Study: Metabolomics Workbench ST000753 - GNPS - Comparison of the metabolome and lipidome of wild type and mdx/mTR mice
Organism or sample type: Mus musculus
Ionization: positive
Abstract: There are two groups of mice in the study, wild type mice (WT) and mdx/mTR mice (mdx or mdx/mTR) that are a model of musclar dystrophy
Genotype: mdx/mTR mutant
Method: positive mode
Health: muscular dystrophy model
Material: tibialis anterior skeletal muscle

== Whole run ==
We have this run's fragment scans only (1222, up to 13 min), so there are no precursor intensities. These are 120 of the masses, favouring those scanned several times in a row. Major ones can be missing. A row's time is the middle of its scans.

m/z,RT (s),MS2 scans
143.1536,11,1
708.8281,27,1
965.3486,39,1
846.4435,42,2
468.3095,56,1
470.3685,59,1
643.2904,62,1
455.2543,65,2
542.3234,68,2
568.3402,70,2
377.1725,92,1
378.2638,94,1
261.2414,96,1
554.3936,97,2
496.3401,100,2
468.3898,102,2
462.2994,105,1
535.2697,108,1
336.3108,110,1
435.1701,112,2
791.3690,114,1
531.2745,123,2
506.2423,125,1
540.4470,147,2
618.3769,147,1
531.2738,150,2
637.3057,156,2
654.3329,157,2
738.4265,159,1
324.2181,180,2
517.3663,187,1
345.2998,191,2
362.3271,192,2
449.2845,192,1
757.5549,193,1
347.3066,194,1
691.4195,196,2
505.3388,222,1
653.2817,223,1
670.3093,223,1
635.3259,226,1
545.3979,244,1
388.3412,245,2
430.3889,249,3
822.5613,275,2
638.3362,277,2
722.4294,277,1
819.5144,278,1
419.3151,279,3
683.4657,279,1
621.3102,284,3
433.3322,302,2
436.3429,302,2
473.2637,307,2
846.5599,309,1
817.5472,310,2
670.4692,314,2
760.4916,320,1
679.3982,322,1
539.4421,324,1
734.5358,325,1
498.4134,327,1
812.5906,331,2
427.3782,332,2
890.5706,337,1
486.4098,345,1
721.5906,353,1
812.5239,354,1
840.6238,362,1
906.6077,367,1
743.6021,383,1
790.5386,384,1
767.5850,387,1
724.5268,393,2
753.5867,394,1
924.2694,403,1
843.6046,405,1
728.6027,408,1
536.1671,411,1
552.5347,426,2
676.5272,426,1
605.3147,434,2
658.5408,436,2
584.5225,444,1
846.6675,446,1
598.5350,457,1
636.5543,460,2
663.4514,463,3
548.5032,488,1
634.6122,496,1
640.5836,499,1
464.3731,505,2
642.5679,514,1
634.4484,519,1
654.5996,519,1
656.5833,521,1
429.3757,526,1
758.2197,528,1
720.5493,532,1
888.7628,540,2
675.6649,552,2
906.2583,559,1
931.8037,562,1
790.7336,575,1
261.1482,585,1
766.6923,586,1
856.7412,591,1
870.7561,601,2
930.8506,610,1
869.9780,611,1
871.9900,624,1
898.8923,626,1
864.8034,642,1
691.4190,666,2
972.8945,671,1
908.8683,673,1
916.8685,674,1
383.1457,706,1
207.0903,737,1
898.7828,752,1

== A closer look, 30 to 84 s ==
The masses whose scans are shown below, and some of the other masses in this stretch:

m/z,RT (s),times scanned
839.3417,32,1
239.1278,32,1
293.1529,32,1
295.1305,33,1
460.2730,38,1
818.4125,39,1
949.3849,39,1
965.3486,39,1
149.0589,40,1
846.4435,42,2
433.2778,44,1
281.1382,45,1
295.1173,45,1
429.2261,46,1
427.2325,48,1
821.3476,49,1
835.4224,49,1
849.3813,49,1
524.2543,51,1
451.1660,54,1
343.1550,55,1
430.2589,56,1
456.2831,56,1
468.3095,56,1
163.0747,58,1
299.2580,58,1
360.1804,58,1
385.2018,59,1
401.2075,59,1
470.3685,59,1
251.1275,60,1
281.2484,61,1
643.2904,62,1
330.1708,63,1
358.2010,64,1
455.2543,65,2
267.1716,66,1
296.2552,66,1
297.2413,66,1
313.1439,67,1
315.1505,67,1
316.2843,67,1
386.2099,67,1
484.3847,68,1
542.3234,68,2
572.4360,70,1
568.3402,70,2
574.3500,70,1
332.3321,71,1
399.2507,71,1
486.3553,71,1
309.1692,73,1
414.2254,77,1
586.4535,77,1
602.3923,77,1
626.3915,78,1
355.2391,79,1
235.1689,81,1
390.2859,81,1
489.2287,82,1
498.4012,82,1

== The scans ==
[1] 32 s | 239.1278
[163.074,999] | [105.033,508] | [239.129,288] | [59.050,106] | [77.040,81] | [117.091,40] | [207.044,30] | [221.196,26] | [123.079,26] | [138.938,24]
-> C13H19O4+; most likely C13H18O4 as [M+H]+. No structure assigned. Class: Benzene and substituted derivatives.
Peak formulas, by exact mass: 77.040 C6H5+ | 105.033 C7H5O+ | 163.074 C10H11O2+ (loss of C3H8O2) | 239.129 C13H19O4+ precursor

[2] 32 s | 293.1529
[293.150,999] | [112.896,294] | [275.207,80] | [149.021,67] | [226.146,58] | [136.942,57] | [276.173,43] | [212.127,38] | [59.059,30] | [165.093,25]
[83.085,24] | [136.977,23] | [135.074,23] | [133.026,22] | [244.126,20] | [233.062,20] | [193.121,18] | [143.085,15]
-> Fragments with one fitting formula: 143.085 C11H11+, 83.085 C6H11+. No confident formula. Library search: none.

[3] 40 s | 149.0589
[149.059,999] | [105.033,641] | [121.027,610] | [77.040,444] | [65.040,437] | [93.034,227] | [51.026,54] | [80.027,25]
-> Ion formula C9H9O2+; adduct and structure open.
Structure candidates, most likely first: 39% 2-Hydroxyethyl benzoate, O=C(OCCO)c1ccccc1 as [M+H-H2O]+ | 6% 2-phenyl-1,3-dioxolan-2-ol, OC1(c2ccccc2)OCCO1 as [M+H-H2O]+ | 6% Vinyl benzoate, C=COC(=O)c1ccccc1 as [M+H]+ | 4% Cinnamic acid, O=C(O)C=Cc1ccccc1 as [M+H]+ | 45% other
Peak formulas, by exact mass: 77.040 C6H5+ (loss of C3H4O2) | 93.034 C6H5O+ (loss of C3H4O) | 105.033 C7H5O+ (loss of C2H4O) | 121.027 C7H5O2+ (loss of C2H4) | 149.059 C9H9O2+ precursor

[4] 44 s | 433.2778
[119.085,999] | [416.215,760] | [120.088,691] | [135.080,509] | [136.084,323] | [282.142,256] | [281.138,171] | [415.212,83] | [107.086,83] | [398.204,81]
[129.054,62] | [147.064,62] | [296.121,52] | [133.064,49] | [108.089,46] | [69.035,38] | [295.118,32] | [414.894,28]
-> Fragments with one fitting formula: 119.085 C9H11+, 107.086 C8H11+. No confident formula. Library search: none.

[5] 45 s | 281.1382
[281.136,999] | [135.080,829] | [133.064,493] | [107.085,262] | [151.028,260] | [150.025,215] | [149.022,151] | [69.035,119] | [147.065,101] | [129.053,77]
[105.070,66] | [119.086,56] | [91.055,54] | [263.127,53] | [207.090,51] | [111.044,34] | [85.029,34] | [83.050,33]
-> Ion formula C15H21O5+; adduct and structure open.
Peak formulas, by exact mass: 85.029 C4H5O2+ | 91.055 C7H7+ | 105.070 C8H9+ | 107.085 C8H11+ | 111.044 C6H7O2+ | 119.086 C9H11+ | 129.053 C6H9O3+ | 133.064 C9H9O+ | 135.080 C9H11O+ | 147.065 C6H11O4+ | 149.022 C8H5O3+ | 263.127 C15H19O4+ (loss of H2O) | 281.136 C15H21O5+ precursor

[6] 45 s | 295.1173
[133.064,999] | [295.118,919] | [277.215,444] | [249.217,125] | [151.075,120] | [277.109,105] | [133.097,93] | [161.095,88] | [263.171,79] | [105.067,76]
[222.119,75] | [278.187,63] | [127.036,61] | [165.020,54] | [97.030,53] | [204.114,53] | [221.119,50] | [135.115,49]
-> Mass differences fit C6H10O5 to 133.064. Fragments with one fitting formula: 133.097 C5H13N2O2+. No confident formula. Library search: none.

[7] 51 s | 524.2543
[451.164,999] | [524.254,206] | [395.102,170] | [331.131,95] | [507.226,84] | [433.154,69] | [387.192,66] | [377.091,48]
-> No confident formula. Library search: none.

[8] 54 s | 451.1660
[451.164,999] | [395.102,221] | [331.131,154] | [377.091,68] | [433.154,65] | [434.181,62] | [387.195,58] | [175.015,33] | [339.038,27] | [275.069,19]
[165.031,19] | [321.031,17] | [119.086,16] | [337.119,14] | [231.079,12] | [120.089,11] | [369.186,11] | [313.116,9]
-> Mass differences fit H2O to 433.154, C4H8 to 395.102. Fragments with one fitting formula: 119.086 C9H11+. No confident formula. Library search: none.

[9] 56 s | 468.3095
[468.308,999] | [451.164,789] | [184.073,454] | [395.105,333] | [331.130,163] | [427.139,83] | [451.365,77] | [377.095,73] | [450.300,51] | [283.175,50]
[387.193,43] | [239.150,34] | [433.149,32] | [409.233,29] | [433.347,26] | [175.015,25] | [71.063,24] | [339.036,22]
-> Ion formula C22H47NO7P+; adduct and structure open.

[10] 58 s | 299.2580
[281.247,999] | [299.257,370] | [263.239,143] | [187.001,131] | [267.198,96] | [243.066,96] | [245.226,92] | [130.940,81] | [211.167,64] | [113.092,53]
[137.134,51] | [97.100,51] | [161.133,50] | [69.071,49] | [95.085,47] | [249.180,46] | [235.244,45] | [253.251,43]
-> C18H35O3+; most likely C18H34O3 as [M+H]+. No structure assigned. Class: Fatty Acyls.
Structure candidates for C18H34O3 [M+H]+, most likely first: 16% 10-Oxooctadecanoic acid, CCCCCCCCC(=O)CCCCCCCCC(=O)O | 7% FA 18:1+1O, CCCCCCCCC1OC1CCCCCCCC(=O)O | 4% 9-Oxooctadecanoic acid, CCCCCCCCCC(=O)CCCCCCCC(=O)O | 4% 8-oxo-octadecanoic acid, CCCCCCCCCCC(=O)CCCCCCC(=O)O | 69% other
Peak formulas, by exact mass: 69.071 C5H9+ | 95.085 C7H11+ | 97.100 C7H13+ | 161.133 C12H17+ | 211.167 C13H23O2+ (loss of C5H12O) | 245.226 C18H29+ (loss of 3 H2O) | 253.251 C17H33O+ (loss of CH2O2) | 281.247 C18H33O2+ (loss of H2O) | 299.257 C18H35O3+ precursor

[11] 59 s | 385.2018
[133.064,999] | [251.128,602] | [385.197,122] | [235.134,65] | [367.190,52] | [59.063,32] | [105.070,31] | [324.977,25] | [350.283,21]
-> Ion formula C23H29O5+; adduct and structure open.
Peak formulas, by exact mass: 133.064 C9H9O+ | 235.134 C14H19O3+ | 251.128 C14H19O4+ | 367.190 C23H27O4+ (loss of H2O) | 385.197 C23H29O5+ precursor

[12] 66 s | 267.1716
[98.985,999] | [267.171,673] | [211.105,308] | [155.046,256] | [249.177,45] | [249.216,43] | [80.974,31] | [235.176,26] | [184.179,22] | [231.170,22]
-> Tentatively Tributyl phosphate, CCCCOP(=O)(OCCCC)OCCCC (C12H27O4P, [M+H]+). Class: Organic phosphoric acids and derivatives. A better scan would help confirm this.
Structure candidates for C12H27O4P [M+H]+, most likely first: 69% Tributyl phosphate, CCCCOP(=O)(OCCCC)OCCCC | 5% Triisobutyl phosphate, CC(C)COP(=O)(OCC(C)C)OCC(C)C | 26% other
Peak formulas, by exact mass: 98.985 H4O4P+ | 155.046 C4H12O4P+ | 267.171 C12H28O4P+ precursor

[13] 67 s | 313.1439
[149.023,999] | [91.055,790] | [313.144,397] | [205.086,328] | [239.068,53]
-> Ion formula C19H21O4+; adduct and structure open. Class: Benzene and substituted derivatives.
Peak formulas, by exact mass: 91.055 C7H7+ | 149.023 C8H5O3+ | 205.086 C12H13O3+ | 239.068 C15H11O3+ (loss of C4H10O) | 313.144 C19H21O4+ precursor

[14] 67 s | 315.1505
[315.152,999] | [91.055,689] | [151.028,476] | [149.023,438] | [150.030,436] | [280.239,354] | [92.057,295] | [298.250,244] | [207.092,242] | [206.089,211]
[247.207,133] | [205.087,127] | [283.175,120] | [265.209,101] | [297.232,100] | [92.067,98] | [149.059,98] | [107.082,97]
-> Tentative composition C19H21O4+. What was isolated is the M+2 isotope of that ion.

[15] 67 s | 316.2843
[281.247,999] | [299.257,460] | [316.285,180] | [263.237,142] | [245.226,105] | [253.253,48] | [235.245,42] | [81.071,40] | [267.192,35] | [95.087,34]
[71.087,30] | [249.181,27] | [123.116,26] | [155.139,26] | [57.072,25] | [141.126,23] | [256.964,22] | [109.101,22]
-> Ion formula C18H38NO3+; adduct and structure open. Class: Fatty Acyls.
Peak formulas, by exact mass: 81.071 C6H9+ | 245.226 C18H29+ | 253.253 C17H33O+ (loss of CH5NO2) | 263.237 C18H31O+ (loss of 2 H2O + NH3) | 281.247 C18H33O2+ (loss of H2O + NH3) | 299.257 C18H35O3+ (loss of NH3) | 316.285 C18H38NO3+ precursor

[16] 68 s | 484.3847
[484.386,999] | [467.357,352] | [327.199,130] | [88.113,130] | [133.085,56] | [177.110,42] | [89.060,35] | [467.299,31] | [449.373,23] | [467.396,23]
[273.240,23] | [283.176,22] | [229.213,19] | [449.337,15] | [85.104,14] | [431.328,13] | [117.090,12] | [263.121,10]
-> Ion formula C24H54NO8+; adduct and structure open. Class: Organooxygen compounds.
Peak formulas, by exact mass: 89.060 C4H9O2+ | 133.085 C6H13O3+ | 283.176 C12H27O7+ | 327.199 C14H31O8+ | 467.357 C24H51O8+ (loss of NH3) | 484.386 C24H54NO8+ precursor

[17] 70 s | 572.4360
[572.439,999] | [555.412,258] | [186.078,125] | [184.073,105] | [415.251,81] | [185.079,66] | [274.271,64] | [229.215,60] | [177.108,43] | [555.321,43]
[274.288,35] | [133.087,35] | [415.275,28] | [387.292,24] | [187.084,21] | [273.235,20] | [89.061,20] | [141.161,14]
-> Mass differences fit NH3 to 555.412. Fragments with one fitting formula: 89.061 C4H9O2+. No confident formula. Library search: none.

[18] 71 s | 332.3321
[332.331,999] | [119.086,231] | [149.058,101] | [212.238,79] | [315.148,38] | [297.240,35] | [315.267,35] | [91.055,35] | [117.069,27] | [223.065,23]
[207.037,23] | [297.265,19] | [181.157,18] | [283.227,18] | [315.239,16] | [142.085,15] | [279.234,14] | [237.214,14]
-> Ion formula C23H42N+; adduct and structure open.
Peak formulas, by exact mass: 91.055 C7H7+ | 117.069 C9H9+ | 119.086 C9H11+ | 212.238 C14H30N+ | 332.331 C23H42N+ precursor

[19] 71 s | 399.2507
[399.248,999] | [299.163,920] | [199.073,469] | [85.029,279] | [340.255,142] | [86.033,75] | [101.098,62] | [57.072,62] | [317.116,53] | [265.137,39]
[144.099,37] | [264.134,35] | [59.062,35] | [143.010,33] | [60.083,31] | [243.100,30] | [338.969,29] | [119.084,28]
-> C18H39O7P, seen as [M+H]+; assigned to Tri(butoxyethyl)phosphate, CCCCOCCOP(=O)(OCCOCCCC)OCCOCCCC. Class: Organic phosphoric acids and derivatives.
Structure candidates for C18H39O7P [M+H]+, most likely first: 95% Tri(butoxyethyl)phosphate, CCCCOCCOP(=O)(OCCOCCCC)OCCOCCCC | 5% other
Peak formulas, by exact mass: 85.029 C4H5O2+ | 199.073 C6H16O5P+ | 299.163 C12H28O6P+ from *OP(=O)(OCCOCCCC)OCCOCCCC | 399.248 C18H40O7P+ precursor

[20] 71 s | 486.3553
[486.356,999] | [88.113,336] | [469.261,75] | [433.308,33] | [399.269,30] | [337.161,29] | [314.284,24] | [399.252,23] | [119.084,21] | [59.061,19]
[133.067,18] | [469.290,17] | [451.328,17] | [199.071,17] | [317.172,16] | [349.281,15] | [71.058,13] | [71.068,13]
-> Fragments with one fitting formula: 88.113 C5H14N+, 59.061 C2H7N2+. No confident formula. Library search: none.

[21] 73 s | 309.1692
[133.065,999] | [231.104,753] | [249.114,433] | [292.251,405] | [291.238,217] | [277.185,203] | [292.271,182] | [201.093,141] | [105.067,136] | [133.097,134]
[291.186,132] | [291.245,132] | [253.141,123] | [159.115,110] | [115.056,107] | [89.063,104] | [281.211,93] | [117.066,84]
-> Tentative composition C17H25O5+.

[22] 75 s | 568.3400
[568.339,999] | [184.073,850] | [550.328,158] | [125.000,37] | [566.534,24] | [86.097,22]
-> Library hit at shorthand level: LPC 22:6 | C30H50NO7P | [M+H]+. The chain is known only by its carbons and double bonds. Belongs to lysophosphatidylcholine.
Peak formulas, by exact mass: 86.097 C5H12N+ | 125.000 C2H6O4P+ | 184.073 C5H15NO4P+ | 568.339 C30H51NO7P+ precursor

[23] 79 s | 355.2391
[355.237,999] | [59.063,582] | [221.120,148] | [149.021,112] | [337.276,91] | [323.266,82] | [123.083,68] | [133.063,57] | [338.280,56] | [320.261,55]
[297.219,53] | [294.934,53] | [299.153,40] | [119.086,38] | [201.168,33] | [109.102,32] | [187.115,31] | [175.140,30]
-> Tentative composition C22H31N2O2+. This ion alone may not settle the call.

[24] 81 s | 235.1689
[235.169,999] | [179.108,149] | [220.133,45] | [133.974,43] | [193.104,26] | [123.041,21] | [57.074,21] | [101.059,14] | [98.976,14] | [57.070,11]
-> C15H23O2+; most likely C15H22O2 as [M+H]+. No structure assigned.

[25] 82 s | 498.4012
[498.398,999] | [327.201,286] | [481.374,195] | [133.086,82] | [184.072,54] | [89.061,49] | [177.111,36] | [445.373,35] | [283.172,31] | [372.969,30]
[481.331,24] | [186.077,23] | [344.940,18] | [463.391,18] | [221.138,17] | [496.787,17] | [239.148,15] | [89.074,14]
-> C25H56NO8+; most likely C25H52O8 as [M+NH4]+. No structure assigned. Class: Organooxygen compounds.
Peak formulas, by exact mass: 89.061 C4H9O2+ | 133.086 C6H13O3+ | 177.111 C8H17O4+ | 186.077 C8H12NO4+ | 221.138 C10H21O5+ | 239.148 C10H23O6+ | 327.201 C14H31O8+ | 481.374 C25H53O8+ (loss of NH3) | 498.398 C25H56NO8+ precursor

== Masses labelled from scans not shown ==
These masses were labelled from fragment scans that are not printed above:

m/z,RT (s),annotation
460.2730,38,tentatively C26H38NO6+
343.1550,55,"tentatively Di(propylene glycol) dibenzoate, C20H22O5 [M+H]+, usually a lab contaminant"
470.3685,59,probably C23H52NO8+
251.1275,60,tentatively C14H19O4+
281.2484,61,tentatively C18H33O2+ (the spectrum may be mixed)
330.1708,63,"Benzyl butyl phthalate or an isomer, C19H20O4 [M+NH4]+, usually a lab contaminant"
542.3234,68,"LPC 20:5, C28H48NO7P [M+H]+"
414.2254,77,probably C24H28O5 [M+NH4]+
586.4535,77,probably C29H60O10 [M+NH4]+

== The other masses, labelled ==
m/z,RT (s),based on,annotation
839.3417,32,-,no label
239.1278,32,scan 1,probably C13H18O4 [M+H]+
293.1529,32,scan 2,no label
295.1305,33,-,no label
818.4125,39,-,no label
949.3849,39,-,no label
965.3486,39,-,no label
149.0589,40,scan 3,C9H9O2+
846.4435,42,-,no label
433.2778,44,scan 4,no label
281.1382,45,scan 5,C15H21O5+
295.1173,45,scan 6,no label
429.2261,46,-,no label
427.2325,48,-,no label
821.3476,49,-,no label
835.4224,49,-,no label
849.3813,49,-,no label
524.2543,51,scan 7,no label
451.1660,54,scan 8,no label
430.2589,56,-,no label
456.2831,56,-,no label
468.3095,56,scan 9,probably C22H47NO7P+
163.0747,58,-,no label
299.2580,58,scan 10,probably C18H34O3 [M+H]+
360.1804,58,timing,"probably [M+NH4]+ of the molecule that gives 343.1550 (tentatively Di(propylene glycol) dibenzoate), usually a lab contaminant"
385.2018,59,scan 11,C23H29O5+
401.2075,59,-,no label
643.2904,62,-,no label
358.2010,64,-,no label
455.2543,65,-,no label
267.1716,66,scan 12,"tentatively Tributyl phosphate, C12H27O4P [M+H]+, usually a lab contaminant"
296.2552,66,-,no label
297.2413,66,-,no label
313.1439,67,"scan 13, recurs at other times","C19H21O4+ (perhaps background, or a peak's tail)"
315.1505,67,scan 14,perhaps an isotope peak of C19H21O4+
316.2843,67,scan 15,C18H38NO3+
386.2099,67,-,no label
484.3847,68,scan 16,C24H54NO8+
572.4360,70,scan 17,no label
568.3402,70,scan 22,"putatively LPC 22:6, C30H50NO7P [M+H]+"
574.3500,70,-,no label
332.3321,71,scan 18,C23H42N+
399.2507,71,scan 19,"Tri(butoxyethyl)phosphate, C18H39O7P [M+H]+, usually a lab contaminant"
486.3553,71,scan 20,no label
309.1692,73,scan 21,tentatively C17H25O5+
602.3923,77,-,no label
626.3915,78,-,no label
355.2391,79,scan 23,tentatively C22H31N2O2+
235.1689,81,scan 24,probably C15H22O2 [M+H]+
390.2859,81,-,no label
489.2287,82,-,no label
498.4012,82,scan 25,probably C25H52O8 [M+NH4]+

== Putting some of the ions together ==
- At 55 s, 2 masses probably come from one molecule, tentatively Di(propylene glycol) dibenzoate (C20H22O5), usually a lab contaminant: 343.1550 [M+H]+ and 360.1804 [M+NH4]+.